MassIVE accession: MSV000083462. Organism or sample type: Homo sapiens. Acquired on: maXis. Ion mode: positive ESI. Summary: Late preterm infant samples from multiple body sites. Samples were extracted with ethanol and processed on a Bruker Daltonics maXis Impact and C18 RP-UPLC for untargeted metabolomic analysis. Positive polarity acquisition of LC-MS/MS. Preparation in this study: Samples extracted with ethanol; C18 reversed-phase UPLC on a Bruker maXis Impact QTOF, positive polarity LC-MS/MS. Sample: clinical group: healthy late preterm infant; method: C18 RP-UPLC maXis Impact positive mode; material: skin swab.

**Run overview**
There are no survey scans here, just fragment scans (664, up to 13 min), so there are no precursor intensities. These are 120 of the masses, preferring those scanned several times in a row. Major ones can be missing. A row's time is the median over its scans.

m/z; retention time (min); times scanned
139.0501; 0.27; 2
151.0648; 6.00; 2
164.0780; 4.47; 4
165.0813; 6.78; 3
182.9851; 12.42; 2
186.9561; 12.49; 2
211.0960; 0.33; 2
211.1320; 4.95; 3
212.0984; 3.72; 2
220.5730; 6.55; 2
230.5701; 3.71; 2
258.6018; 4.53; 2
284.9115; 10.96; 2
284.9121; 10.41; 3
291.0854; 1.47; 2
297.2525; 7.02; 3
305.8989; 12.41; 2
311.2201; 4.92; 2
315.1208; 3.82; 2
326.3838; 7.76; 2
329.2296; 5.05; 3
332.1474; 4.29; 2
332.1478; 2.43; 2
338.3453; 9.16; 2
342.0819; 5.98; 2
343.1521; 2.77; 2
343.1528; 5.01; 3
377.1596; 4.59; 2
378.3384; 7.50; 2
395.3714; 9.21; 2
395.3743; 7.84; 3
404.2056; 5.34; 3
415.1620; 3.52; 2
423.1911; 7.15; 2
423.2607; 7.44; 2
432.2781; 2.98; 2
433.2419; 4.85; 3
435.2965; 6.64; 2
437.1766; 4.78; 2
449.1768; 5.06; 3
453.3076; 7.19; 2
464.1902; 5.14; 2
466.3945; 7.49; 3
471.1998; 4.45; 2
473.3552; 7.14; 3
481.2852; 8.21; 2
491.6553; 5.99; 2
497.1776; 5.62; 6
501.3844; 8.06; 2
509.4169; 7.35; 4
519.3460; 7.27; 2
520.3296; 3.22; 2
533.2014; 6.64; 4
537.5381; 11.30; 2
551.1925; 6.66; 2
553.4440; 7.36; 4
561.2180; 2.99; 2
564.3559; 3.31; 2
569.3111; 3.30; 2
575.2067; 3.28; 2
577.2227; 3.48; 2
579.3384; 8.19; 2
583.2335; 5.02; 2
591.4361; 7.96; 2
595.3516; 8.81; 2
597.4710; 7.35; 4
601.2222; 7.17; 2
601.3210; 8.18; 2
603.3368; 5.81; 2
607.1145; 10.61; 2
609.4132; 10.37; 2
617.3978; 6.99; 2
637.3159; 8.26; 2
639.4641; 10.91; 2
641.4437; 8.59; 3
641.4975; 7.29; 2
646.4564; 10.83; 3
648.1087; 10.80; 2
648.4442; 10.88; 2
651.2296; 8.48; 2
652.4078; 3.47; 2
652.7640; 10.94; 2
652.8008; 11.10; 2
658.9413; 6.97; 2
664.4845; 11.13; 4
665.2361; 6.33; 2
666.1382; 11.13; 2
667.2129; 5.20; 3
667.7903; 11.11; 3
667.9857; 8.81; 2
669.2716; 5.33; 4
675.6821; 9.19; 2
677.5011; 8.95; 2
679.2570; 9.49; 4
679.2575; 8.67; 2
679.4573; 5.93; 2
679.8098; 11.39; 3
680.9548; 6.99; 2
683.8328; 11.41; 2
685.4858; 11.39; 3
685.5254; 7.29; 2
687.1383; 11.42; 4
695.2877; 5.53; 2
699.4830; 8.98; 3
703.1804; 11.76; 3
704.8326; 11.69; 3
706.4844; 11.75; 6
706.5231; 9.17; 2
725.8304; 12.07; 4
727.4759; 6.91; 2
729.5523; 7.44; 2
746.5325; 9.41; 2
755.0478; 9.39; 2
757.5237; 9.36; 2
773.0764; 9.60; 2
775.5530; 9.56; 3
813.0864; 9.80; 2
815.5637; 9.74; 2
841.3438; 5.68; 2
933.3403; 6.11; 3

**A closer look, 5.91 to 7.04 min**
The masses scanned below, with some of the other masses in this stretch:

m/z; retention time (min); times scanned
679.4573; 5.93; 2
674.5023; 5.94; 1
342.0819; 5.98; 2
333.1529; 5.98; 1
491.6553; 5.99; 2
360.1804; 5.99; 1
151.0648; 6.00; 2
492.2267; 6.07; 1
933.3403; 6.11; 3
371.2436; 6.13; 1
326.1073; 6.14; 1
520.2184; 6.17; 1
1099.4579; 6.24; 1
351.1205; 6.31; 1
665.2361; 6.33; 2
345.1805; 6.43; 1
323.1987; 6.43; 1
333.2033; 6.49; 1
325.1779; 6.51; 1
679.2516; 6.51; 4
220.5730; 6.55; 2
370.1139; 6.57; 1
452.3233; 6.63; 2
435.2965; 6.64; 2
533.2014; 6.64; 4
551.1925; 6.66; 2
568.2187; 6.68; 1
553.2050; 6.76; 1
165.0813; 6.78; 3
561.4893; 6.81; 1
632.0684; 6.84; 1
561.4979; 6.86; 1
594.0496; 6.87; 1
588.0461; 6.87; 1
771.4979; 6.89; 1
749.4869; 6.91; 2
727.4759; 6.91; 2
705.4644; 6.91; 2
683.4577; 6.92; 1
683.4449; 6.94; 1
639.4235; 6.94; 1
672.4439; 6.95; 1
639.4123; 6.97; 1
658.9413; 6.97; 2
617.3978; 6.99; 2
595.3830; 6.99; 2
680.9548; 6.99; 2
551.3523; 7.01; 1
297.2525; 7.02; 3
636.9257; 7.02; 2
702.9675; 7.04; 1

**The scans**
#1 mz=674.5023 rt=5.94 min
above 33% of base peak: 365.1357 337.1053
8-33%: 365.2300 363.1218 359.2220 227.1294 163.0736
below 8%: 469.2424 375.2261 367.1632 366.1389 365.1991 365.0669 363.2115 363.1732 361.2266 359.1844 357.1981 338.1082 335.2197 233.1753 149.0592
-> Tentative composition C33H72NO12+.

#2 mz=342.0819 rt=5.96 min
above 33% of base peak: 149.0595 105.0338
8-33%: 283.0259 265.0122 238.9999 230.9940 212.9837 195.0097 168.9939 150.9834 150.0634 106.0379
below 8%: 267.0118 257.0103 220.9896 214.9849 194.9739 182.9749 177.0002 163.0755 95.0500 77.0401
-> Likely calcium adduct ion: CaC17H19N2OCl+.

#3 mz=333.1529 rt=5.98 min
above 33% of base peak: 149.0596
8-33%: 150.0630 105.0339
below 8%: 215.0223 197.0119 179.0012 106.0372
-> [M+NH4]+ of C18H18O5, probably Diethylene glycol dibenzoate, O=C(OCCOCCOC(=O)c1ccccc1)c1ccccc1. The selected precursor is its M+1 isotope peak.

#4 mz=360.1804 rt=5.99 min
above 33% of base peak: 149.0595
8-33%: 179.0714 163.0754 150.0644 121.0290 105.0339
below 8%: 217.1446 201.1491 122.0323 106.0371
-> Ion formula C20H26NO5+; adduct and structure open. This scan alone may not settle the call.
Fragment ions:
  105.0339 C7H5O+
  121.0290 C7H5O2+
  149.0595 C9H9O2+
  163.0754 C10H11O2+
  179.0714 C10H11O3+
  201.1491 C11H21O3+
  217.1446 C11H21O4+

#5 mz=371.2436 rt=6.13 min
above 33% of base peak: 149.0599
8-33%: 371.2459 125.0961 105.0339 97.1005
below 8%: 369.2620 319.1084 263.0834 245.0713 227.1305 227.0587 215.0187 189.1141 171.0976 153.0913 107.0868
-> Small ions: 97.1005 C7H13+. Formula candidates: C21H31N4O2+, score 0.13.

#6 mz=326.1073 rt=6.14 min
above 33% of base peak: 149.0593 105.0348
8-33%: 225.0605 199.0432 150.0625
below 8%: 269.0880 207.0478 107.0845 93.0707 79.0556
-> Small ions: 93.0707 C7H9+, 79.0556 C6H7+. Formula candidates: C11H20NO10+, score 0.50.

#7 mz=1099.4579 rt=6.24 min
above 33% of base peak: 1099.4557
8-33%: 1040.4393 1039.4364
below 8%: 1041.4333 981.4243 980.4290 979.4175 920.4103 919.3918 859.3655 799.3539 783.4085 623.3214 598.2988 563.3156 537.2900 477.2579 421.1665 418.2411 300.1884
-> Losses from the precursor: C2H4O2 to 1039.4364, C6H12O6 to 919.3918.

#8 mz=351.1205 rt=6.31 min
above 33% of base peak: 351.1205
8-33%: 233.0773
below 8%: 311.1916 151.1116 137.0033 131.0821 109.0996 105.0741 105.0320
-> Ion formula C21H19O5+; adduct and structure open. This scan alone may not settle the call.

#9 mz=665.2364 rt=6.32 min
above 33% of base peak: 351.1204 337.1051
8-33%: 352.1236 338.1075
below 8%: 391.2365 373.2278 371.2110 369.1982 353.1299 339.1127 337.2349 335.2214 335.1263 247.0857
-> Formula candidates: C32H42O13P+, score 0.17.

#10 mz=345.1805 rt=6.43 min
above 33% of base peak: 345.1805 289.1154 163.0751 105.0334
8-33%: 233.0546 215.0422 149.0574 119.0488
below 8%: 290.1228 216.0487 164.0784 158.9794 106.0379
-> Ion C15H31NaO5P+, likely [M+Na]+ of C15H31O5P; structure open. This scan alone may not settle the call.
Ranked candidates for C15H31O5P [M+Na]+:
  butyl 3-dibutoxyphosphorylpropanoate, CCCCOC(=O)CCP(=O)(OCCCC)OCCCC, p=0.33
  butyl 2-dibutoxyphosphorylpropanoate, CCCCOC(=O)C(C)P(=O)(OCCCC)OCCCC, p=0.05
  something else, p=0.62
Fragment ions:
  105.0334 C7H5O+
  119.0488 C8H7O+
  163.0751 C10H11O2+
  215.0422 C7H13NaO4P+
  233.0546 C7H15NaO5P+
  289.1154 C11H23NaO5P+ loss of C4H8
  345.1805 C15H31NaO5P+ (precursor)

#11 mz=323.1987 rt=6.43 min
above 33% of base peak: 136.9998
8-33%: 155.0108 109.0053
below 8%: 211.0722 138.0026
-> Appears at about the same time as scan 10, and the two masses fit one molecule, C15H31O5P, as [M+Na]+ there and [M+H]+ here. The ion is then C15H32O5P+.
Ranked candidates for C15H31O5P [M+H]+:
  butyl 3-dibutoxyphosphorylpropanoate, CCCCOC(=O)CCP(=O)(OCCCC)OCCCC, p=0.49
  something else, p=0.51
Fragment ions:
  109.0053 C2H6O3P+
  136.9998 C3H6O4P+

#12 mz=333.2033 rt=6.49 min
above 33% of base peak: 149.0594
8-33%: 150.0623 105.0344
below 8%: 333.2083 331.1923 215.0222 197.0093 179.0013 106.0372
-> Ion C18H30NaO4+, likely [M+Na]+ of C18H30O4; structure open. Another ion of the same compound would help confirm this.
Fragment ions:
  105.0344 C7H5O+
  149.0594 C9H9O2+

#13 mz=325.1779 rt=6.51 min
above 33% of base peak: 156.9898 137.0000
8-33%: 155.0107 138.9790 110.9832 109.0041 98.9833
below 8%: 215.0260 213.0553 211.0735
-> Ion C14H30O6P+, likely [M+H]+ of C14H29O6P; structure open.
Ranked candidates for C14H29O6P [M+H]+:
  CCCCOC(=O)COP(=O)(OCCCC)OCCCC (in silico), p=0.10
  something else, p=0.90
Fragment ions:
  98.9833 H4O4P+
  109.0041 C2H6O3P+
  110.9832 CH4O4P+
  137.0000 C3H6O4P+
  138.9790 C2H4O5P+
  156.9898 C2H6O6P+
  211.0735 C7H16O5P+

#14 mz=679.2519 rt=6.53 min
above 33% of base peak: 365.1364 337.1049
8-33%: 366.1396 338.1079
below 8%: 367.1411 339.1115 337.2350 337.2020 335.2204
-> Ion C38H40NaO10+, likely [2M+Na]+ of C19H20O5; structure open. Another ion of the same compound would help confirm this.

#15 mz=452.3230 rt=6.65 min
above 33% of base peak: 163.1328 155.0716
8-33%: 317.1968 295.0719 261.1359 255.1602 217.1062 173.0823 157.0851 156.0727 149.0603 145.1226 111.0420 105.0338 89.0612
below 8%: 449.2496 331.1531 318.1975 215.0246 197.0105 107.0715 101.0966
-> Likely Bis[2-(2-butoxyethoxy)ethyl] hexandioate, CCCCOCCOCCOC(=O)CCCCC(=O)OCCOCCOCCCC or a close isomer (C22H42O8, [M+NH4]+).
Ranked candidates for C22H42O8 [M+NH4]+:
  Bis[2-(2-butoxyethoxy)ethyl] hexandioate, CCCCOCCOCCOC(=O)CCCCC(=O)OCCOCCOCCCC, p=0.44
  bis[2-[2-(2-methylpropoxy)ethoxy]ethyl] hexanedioate, CC(C)COCCOCCOC(=O)CCCCC(=O)OCCOCCOCC(C)C, p=0.08
  bis[2-(2-butoxyethoxy)ethyl] 2-propylpropanedioate, CCCCOCCOCCOC(=O)C(CCC)C(=O)OCCOCCOCCCC, p=0.04
  something else, p=0.44
Fragment ions:
  89.0612 C4H9O2+
  101.0966 C6H13O+
  105.0338 C7H5O+
  107.0715 C4H11O3+
  111.0420 C6H7O2+
  145.1226 C8H17O2+
  149.0603 C9H9O2+
  155.0716 C8H11O3+
  157.0851 C8H13O3+
  163.1328 C8H19O3+
  217.1062 C10H17O5+

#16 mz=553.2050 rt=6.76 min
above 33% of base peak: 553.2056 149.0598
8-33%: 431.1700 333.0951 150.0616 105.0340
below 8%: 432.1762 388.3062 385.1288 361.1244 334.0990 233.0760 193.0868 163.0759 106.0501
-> Ion C28H34NaO10+, likely [M+Na]+ of C28H34O10; structure open.
Fragment ions:
  105.0340 C7H5O+
  149.0598 C9H9O2+
  163.0759 C10H11O2+
  193.0868 C11H13O3+
  553.2056 C28H34NaO10+ (precursor)

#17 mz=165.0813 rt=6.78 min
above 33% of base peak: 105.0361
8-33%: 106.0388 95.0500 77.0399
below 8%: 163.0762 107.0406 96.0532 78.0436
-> Tentative composition C10H11O2+. The selected precursor is its M+2 isotope peak.

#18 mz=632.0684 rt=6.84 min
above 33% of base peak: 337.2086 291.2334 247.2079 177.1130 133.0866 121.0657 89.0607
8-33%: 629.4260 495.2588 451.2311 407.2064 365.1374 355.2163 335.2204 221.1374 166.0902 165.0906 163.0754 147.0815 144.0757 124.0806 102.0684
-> Small ions: 89.0607 C4H9O2+. Possible markers: 89.0607 (polyethylene glycol unit).

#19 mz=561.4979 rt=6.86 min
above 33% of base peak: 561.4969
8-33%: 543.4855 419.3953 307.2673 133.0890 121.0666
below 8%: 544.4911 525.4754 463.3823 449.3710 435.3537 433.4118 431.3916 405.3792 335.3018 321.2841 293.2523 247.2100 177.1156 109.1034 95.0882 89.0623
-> Losses from the precursor: H2O to 543.4855, 2 H2O to 525.4754.

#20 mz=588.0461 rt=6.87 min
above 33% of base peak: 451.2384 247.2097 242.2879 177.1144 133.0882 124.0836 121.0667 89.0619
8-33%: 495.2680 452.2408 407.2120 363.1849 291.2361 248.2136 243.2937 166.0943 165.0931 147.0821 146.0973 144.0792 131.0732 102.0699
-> No confident match or formula.

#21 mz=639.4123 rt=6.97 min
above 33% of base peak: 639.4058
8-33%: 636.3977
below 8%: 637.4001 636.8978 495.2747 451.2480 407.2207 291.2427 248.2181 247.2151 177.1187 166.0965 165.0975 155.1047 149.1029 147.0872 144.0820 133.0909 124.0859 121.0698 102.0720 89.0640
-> Tentative composition C33H60NaO10+. This scan alone may not settle the call.

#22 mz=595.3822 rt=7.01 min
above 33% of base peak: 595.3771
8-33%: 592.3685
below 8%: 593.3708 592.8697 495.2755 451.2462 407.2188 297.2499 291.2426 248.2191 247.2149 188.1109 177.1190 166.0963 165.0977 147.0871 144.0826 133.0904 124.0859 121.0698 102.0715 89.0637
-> Tentative composition C31H56NaO9+. This scan alone may not settle the call.

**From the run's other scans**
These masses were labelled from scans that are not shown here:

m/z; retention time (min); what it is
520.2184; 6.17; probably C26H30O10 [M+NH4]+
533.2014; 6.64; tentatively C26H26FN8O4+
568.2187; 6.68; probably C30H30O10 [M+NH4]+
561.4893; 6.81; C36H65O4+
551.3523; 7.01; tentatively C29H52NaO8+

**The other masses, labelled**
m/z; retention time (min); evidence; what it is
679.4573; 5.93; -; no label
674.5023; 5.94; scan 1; tentatively C33H72NO12+
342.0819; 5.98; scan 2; probably a calcium adduct ion
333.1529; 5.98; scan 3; perhaps an isotope peak of C18H22NO5+
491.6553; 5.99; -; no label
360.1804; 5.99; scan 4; probably C20H26NO5+
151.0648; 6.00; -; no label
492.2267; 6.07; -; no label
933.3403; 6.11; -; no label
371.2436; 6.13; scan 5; no label
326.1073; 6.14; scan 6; no label
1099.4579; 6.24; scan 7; no label
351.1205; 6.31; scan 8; probably C21H19O5+
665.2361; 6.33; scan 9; no label
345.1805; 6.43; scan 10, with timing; probably [M+Na]+ of the molecule that gives 323.1987 (C15H31O5P)
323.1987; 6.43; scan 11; probably C15H31O5P [M+H]+
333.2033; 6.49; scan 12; probably C18H30O4 [M+Na]+
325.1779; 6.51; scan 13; probably C14H29O6P [M+H]+
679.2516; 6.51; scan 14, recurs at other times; probably C19H20O5 [2M+Na]+ (perhaps background, or a peak's tail)
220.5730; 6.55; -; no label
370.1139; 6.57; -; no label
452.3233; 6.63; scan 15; likely Bis[2-(2-butoxyethoxy)ethyl] hexandioate or an isomer, C22H42O8 [M+NH4]+, usually a lab contaminant
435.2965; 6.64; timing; probably [M+H]+ of the molecule that gives 452.3233 (likely Bis[2-(2-butoxyethoxy)ethyl] hexandioate or an isomer), usually a lab contaminant
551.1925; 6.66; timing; probably [M+H]+ of the molecule that gives 568.2187 (C30H30O10)
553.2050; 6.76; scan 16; probably C28H34O10 [M+Na]+
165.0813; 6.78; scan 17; perhaps an isotope peak of C10H11O2+
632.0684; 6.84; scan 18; no label
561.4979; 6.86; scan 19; no label
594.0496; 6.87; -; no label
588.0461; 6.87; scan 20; no label
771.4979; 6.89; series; likely an ethoxylated polymer, one of a series 44.026 Da apart in neutral mass
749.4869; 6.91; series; likely an ethoxylated polymer, one of a series 44.026 Da apart in neutral mass
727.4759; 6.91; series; likely an ethoxylated polymer, one of a series 44.026 Da apart in neutral mass
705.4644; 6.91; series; likely an ethoxylated polymer, one of a series 44.026 Da apart in neutral mass
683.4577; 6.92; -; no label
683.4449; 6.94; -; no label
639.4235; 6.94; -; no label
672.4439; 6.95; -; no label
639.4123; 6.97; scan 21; tentatively C33H60NaO10+
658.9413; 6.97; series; likely an ethoxylated polymer, one of a series 44.026 Da apart in neutral mass
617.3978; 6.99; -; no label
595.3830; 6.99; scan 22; tentatively C31H56NaO9+
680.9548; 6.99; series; likely an ethoxylated polymer, one of a series 44.026 Da apart in neutral mass
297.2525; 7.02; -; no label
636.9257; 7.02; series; likely an ethoxylated polymer, one of a series 44.026 Da apart in neutral mass
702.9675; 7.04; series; likely an ethoxylated polymer, one of a series 44.026 Da apart in neutral mass

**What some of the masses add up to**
- At 6.43 min, 2 masses probably come from one molecule, C15H31O5P: 323.1987 [M+H]+ and 345.1805 [M+Na]+.
- At 6.63 min, 2 masses probably come from one molecule, likely Bis[2-(2-butoxyethoxy)ethyl] hexandioate or an isomer (C22H42O8), usually a lab contaminant: 452.3233 [M+NH4]+ and 435.2965 [M+H]+.
- At 6.68 min, 2 masses probably come from one molecule, C30H30O10: 568.2187 [M+NH4]+ and 551.1925 [M+H]+.